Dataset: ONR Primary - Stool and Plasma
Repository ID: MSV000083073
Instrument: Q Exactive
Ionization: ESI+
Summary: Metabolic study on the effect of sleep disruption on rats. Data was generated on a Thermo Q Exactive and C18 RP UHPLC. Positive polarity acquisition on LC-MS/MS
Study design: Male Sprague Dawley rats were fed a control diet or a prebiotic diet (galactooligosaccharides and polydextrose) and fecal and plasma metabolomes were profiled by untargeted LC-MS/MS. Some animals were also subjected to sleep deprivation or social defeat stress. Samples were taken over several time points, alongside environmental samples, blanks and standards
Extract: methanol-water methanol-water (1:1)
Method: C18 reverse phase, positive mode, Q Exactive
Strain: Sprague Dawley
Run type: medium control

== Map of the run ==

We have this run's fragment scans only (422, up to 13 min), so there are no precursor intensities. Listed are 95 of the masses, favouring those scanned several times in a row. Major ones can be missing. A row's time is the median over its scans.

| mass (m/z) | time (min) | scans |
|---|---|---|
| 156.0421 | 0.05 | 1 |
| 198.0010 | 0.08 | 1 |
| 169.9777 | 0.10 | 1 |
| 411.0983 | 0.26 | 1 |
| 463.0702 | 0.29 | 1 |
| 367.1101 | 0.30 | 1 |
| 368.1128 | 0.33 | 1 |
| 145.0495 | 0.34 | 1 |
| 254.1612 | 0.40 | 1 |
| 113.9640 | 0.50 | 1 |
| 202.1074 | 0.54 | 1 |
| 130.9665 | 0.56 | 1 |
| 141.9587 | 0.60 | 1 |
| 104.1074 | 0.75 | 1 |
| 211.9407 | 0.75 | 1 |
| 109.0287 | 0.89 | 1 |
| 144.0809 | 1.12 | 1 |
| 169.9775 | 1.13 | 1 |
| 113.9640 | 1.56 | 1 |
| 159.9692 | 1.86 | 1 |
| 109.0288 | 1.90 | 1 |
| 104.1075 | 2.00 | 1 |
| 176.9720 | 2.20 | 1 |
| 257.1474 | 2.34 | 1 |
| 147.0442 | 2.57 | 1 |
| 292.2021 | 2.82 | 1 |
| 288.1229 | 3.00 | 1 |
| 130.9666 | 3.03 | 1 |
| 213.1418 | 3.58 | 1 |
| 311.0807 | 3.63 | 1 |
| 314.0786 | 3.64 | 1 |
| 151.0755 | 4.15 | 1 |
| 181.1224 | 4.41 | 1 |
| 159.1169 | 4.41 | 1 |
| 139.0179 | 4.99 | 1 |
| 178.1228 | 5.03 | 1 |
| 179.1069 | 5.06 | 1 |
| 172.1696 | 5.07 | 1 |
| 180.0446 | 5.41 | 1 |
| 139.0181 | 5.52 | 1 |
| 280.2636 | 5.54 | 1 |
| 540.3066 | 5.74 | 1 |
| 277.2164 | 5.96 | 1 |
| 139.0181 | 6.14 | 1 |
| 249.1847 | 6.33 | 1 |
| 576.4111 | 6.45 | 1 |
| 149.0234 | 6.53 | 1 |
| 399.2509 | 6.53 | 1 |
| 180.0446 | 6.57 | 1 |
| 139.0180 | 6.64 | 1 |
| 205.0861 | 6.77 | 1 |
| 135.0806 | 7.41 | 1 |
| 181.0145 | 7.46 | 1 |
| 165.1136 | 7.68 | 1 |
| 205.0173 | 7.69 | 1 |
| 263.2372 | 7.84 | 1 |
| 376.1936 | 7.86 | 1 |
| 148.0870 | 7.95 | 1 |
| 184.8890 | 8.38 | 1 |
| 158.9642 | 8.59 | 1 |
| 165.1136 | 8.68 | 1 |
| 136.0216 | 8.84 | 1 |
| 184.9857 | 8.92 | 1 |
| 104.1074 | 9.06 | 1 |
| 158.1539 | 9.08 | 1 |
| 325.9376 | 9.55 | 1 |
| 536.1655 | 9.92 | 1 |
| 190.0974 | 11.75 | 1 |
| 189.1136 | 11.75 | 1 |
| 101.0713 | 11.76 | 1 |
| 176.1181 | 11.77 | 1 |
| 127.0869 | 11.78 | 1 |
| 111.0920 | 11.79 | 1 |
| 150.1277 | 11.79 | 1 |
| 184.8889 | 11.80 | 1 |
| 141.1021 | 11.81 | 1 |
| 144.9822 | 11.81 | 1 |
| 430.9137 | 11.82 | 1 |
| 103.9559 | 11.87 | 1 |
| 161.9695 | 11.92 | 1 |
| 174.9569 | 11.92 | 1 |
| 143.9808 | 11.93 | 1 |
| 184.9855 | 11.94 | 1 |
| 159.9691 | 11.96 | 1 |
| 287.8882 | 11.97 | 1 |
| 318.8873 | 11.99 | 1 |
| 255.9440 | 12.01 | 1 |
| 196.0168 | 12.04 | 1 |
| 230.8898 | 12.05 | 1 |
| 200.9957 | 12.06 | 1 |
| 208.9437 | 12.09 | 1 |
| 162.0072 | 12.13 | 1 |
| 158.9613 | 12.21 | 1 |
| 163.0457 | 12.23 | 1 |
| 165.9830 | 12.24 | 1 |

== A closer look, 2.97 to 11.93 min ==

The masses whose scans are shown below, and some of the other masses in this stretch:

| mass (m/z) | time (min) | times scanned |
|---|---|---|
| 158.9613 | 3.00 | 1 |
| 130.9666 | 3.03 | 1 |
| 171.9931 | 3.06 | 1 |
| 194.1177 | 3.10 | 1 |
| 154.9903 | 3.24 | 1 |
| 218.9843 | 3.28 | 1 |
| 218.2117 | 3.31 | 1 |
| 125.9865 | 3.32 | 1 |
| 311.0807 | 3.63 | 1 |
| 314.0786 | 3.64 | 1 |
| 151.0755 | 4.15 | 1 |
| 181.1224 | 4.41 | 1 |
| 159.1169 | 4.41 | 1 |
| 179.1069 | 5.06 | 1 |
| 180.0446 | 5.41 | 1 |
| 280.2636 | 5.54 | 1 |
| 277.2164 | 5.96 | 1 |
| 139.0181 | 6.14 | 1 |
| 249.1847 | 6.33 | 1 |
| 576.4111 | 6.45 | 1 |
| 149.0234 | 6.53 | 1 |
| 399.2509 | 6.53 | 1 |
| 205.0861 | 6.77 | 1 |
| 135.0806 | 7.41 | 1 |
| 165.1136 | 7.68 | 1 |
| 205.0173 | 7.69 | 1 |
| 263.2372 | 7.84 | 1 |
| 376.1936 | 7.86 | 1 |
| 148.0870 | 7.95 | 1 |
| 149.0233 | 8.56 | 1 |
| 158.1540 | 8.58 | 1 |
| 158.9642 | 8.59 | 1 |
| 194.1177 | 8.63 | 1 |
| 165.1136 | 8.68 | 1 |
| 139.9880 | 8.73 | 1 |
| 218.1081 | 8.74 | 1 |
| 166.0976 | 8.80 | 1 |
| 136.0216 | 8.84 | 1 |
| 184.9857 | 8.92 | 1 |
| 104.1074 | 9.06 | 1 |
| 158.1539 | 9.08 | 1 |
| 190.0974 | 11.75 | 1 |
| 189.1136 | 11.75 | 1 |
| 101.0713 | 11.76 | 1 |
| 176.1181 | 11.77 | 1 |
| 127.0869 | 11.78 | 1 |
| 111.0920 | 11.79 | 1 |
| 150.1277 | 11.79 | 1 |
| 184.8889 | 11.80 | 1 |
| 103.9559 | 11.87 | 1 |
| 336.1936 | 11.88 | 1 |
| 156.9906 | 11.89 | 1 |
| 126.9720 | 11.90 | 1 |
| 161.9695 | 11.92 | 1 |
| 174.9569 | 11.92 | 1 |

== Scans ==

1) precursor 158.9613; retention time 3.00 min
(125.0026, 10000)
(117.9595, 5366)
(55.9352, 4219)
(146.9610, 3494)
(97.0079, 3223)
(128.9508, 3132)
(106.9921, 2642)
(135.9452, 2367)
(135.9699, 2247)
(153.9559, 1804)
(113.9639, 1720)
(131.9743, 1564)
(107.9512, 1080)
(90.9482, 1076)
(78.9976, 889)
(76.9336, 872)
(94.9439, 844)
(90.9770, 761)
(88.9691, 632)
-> Likely salt cluster ion.

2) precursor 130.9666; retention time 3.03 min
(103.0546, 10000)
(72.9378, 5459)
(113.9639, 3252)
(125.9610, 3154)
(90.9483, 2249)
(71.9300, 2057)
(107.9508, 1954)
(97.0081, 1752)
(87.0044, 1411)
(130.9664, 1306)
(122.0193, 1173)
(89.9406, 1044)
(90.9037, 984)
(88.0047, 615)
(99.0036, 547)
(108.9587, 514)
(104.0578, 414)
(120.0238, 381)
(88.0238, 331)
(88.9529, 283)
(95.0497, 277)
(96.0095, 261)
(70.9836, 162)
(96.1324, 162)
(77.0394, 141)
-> Reads as iron adduct ion (FeC2H5NO2+). This scan alone may not settle the call.

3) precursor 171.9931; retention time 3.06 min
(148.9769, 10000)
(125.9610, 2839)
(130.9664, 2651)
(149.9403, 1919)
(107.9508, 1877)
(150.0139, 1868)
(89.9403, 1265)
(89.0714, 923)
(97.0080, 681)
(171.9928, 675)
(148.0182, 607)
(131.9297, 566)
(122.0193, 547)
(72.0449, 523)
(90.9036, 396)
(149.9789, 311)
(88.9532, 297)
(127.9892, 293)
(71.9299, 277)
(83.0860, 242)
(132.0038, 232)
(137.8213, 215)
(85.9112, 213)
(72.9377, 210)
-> Likely inorganic or metal-containing ion.

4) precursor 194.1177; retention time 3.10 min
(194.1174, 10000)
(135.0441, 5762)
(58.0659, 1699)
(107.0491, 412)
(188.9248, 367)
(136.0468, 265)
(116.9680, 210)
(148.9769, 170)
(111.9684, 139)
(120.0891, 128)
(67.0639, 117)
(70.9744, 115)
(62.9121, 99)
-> Tentatively (4-carboxyphenyl)methyl-trimethylazanium, C[N+](C)(C)Cc1ccc(C(=O)O)cc1 (C11H16NO2, [M]+).
Annotated peaks:
- 194.1174 = C11H16NO2+ precursor
- 135.0441 = C8H7O2+ (loss of C3H9N)
- 107.0491 = C7H7O+ (loss of C4H9NO)
- 58.0659 = C3H8N+
Chance of each structure for C11H16NO2 [M]+:
- (4-carboxyphenyl)methyl-trimethylazanium, C[N+](C)(C)Cc1ccc(C(=O)O)cc1: 0.57
- (3-carboxyphenyl)methyl-trimethylazanium, C[N+](C)(C)Cc1cccc(C(=O)O)c1: 0.06
- something else: 0.37

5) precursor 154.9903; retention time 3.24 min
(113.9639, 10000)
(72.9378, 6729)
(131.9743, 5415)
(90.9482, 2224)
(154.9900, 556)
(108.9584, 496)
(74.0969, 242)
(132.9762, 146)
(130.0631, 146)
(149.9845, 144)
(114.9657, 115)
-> Likely inorganic or metal-containing ion.

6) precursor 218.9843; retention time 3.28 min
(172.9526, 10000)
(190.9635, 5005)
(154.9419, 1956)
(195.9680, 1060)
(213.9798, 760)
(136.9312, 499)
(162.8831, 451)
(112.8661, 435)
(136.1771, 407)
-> Likely inorganic or metal-containing ion.

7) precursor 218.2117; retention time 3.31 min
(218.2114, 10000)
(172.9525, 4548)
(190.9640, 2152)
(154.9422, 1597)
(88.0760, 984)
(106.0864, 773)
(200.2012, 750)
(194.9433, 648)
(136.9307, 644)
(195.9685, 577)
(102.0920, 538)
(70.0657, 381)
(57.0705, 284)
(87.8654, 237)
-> Composition C12H28NO2+; not identified further.

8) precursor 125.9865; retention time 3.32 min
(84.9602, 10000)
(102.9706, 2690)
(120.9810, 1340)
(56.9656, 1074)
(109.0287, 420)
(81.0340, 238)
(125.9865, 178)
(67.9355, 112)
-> Reads as calcium adduct ion (CaC3H4NO2+).

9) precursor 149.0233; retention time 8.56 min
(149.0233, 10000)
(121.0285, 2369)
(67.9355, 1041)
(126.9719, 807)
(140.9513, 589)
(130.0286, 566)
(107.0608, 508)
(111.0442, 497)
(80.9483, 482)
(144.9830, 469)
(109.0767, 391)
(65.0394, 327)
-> Composition C8H5O3+; not identified further. This scan alone may not settle the call.

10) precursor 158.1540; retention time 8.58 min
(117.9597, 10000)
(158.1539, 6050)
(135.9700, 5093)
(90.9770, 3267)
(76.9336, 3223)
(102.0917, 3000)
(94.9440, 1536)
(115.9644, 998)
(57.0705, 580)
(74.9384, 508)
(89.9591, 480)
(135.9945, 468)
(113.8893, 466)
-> Likely formula C9H19NO ([M+H]+, ion C9H20NO+). Some main peaks are unassigned, so the spectrum may be mixed.

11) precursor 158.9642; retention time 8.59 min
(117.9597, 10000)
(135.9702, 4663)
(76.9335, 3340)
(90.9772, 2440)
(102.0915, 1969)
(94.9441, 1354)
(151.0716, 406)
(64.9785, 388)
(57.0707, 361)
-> Likely salt cluster ion.

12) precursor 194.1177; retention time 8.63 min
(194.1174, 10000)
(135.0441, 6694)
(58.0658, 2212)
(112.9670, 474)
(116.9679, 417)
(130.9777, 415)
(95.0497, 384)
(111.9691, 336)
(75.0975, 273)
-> Tentatively (4-carboxyphenyl)methyl-trimethylazanium, C[N+](C)(C)Cc1ccc(C(=O)O)cc1 (C11H16NO2, [M]+).
Annotated peaks:
- 194.1174 = C11H16NO2+ precursor
- 135.0441 = C8H7O2+ (loss of C3H9N)
- 95.0497 = C6H7O+ (loss of C5H9NO)
- 58.0658 = C3H8N+
Chance of each structure for C11H16NO2 [M]+:
- (4-carboxyphenyl)methyl-trimethylazanium, C[N+](C)(C)Cc1ccc(C(=O)O)cc1: 0.57
- (3-carboxyphenyl)methyl-trimethylazanium, C[N+](C)(C)Cc1cccc(C(=O)O)c1: 0.06
- something else: 0.37

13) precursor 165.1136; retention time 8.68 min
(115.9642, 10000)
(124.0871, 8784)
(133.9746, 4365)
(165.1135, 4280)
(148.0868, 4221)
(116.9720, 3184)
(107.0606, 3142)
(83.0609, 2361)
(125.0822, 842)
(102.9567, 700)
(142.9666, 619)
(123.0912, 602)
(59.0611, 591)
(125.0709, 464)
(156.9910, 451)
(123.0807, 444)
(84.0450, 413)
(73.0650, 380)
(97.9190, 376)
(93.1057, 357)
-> Tentative composition C8H13N4+.
Annotated peaks:
- 165.1135 = C8H13N4+ precursor
- 148.0868 = C8H10N3+ (loss of NH3)
- 125.0822 = C5H9N4+ (loss of C3H4)
- 124.0871 = C6H10N3+ (loss of C2H3N)
- 123.0912 = C7H11N2+ (loss of CH2N2)
- 107.0606 = C6H7N2+ (loss of C2H6N2)
- 83.0609 = C4H7N2+ (loss of C4H6N2)
- 59.0611 = C2H7N2+

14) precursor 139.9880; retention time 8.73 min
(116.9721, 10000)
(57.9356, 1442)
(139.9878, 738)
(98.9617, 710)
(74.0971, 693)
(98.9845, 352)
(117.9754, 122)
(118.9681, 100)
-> Likely inorganic or metal-containing ion.

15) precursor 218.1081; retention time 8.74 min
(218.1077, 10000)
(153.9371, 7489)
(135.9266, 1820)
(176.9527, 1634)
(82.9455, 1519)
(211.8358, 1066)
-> Likely inorganic or metal-containing ion. This scan alone may not settle the call.

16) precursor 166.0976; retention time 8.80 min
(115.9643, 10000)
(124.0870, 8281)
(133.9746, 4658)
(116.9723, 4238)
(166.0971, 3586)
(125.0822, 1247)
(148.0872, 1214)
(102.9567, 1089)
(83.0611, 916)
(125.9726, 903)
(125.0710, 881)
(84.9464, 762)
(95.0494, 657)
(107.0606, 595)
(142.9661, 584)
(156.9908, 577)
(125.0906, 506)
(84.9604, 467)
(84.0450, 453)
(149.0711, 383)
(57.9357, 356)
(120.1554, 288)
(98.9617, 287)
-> Composition C8H12N3O+; not identified further. This scan alone may not settle the call. Some main peaks are unassigned, so the spectrum may be mixed.

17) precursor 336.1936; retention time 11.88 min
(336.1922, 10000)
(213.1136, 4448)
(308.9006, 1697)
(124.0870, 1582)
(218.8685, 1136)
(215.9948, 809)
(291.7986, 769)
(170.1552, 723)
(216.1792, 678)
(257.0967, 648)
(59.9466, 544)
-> Tentative composition C18H22N7+.

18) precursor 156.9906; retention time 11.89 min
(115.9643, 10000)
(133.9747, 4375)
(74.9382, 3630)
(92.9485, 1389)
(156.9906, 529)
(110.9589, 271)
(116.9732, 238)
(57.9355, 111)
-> Likely inorganic or metal-containing ion.

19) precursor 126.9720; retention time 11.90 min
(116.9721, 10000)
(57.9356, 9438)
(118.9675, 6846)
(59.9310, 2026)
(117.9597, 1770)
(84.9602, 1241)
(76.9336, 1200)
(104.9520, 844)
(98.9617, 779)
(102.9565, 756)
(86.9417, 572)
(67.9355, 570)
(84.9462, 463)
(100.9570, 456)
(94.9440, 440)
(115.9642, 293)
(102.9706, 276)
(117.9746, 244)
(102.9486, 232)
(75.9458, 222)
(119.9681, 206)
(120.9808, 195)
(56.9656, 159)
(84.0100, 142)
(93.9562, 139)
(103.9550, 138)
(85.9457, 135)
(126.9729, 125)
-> Likely inorganic or metal-containing ion.

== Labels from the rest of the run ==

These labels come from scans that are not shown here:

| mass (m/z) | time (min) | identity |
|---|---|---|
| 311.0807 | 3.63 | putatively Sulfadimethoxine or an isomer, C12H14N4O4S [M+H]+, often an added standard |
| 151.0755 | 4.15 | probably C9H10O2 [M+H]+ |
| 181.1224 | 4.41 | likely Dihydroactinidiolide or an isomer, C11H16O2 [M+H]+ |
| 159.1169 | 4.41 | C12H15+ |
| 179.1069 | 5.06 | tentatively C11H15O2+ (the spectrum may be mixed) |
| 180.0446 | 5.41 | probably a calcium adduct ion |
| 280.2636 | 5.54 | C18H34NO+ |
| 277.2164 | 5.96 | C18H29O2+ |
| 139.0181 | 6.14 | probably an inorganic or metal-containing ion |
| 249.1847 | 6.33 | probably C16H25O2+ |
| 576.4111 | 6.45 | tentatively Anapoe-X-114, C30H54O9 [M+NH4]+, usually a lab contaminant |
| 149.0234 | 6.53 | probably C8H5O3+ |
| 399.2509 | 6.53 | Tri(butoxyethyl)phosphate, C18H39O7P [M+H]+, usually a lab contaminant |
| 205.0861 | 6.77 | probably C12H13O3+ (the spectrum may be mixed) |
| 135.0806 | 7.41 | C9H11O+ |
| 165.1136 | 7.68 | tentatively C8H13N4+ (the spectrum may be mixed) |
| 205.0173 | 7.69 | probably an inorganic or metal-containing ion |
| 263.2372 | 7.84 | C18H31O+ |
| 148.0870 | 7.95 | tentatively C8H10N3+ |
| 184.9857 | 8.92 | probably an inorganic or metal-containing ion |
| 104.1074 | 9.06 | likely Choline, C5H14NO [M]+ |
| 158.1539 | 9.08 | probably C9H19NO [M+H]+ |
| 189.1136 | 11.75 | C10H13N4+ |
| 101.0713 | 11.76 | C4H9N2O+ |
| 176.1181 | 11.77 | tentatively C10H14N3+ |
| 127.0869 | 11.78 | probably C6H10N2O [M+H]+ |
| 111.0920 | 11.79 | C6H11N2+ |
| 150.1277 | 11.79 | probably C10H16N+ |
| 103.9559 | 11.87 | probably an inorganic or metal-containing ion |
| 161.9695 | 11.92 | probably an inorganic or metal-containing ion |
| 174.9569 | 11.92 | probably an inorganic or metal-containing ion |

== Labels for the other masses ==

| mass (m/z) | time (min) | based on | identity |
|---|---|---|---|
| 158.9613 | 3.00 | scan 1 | probably a salt cluster ion |
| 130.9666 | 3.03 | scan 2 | probably an iron adduct ion |
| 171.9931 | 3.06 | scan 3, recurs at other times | probably an inorganic or metal-containing ion (perhaps background, or a peak's tail) |
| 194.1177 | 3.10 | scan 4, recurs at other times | tentatively (4-carboxyphenyl)methyl-trimethylazanium, C11H16NO2 [M]+, usually a lab contaminant (perhaps background, or a peak's tail) |
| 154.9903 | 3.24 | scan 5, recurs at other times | probably an inorganic or metal-containing ion (perhaps background, or a peak's tail) |
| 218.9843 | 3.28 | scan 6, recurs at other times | probably an inorganic or metal-containing ion (perhaps background, or a peak's tail) |
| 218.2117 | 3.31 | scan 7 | probably C12H28NO2+ |
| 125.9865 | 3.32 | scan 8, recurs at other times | probably a calcium adduct ion (perhaps background, or a peak's tail) |
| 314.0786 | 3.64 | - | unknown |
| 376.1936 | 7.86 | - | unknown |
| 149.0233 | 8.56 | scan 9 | probably C8H5O3+ |
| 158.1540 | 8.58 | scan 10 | probably C9H19NO [M+H]+ (the spectrum may be mixed) |
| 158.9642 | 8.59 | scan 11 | probably a salt cluster ion |
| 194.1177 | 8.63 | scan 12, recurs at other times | tentatively (4-carboxyphenyl)methyl-trimethylazanium, C11H16NO2 [M]+, usually a lab contaminant (perhaps background, or a peak's tail) |
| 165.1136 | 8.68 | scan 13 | tentatively C8H13N4+ |
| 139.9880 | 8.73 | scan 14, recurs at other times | probably an inorganic or metal-containing ion (perhaps background, or a peak's tail) |
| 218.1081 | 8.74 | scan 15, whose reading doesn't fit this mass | unknown |
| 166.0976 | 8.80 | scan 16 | probably C8H12N3O+ (the spectrum may be mixed) |
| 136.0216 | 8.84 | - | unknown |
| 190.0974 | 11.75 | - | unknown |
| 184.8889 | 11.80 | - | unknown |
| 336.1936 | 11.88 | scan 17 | tentatively C18H22N7+ |
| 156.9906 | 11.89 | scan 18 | probably an inorganic or metal-containing ion |
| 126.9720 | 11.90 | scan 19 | probably an inorganic or metal-containing ion |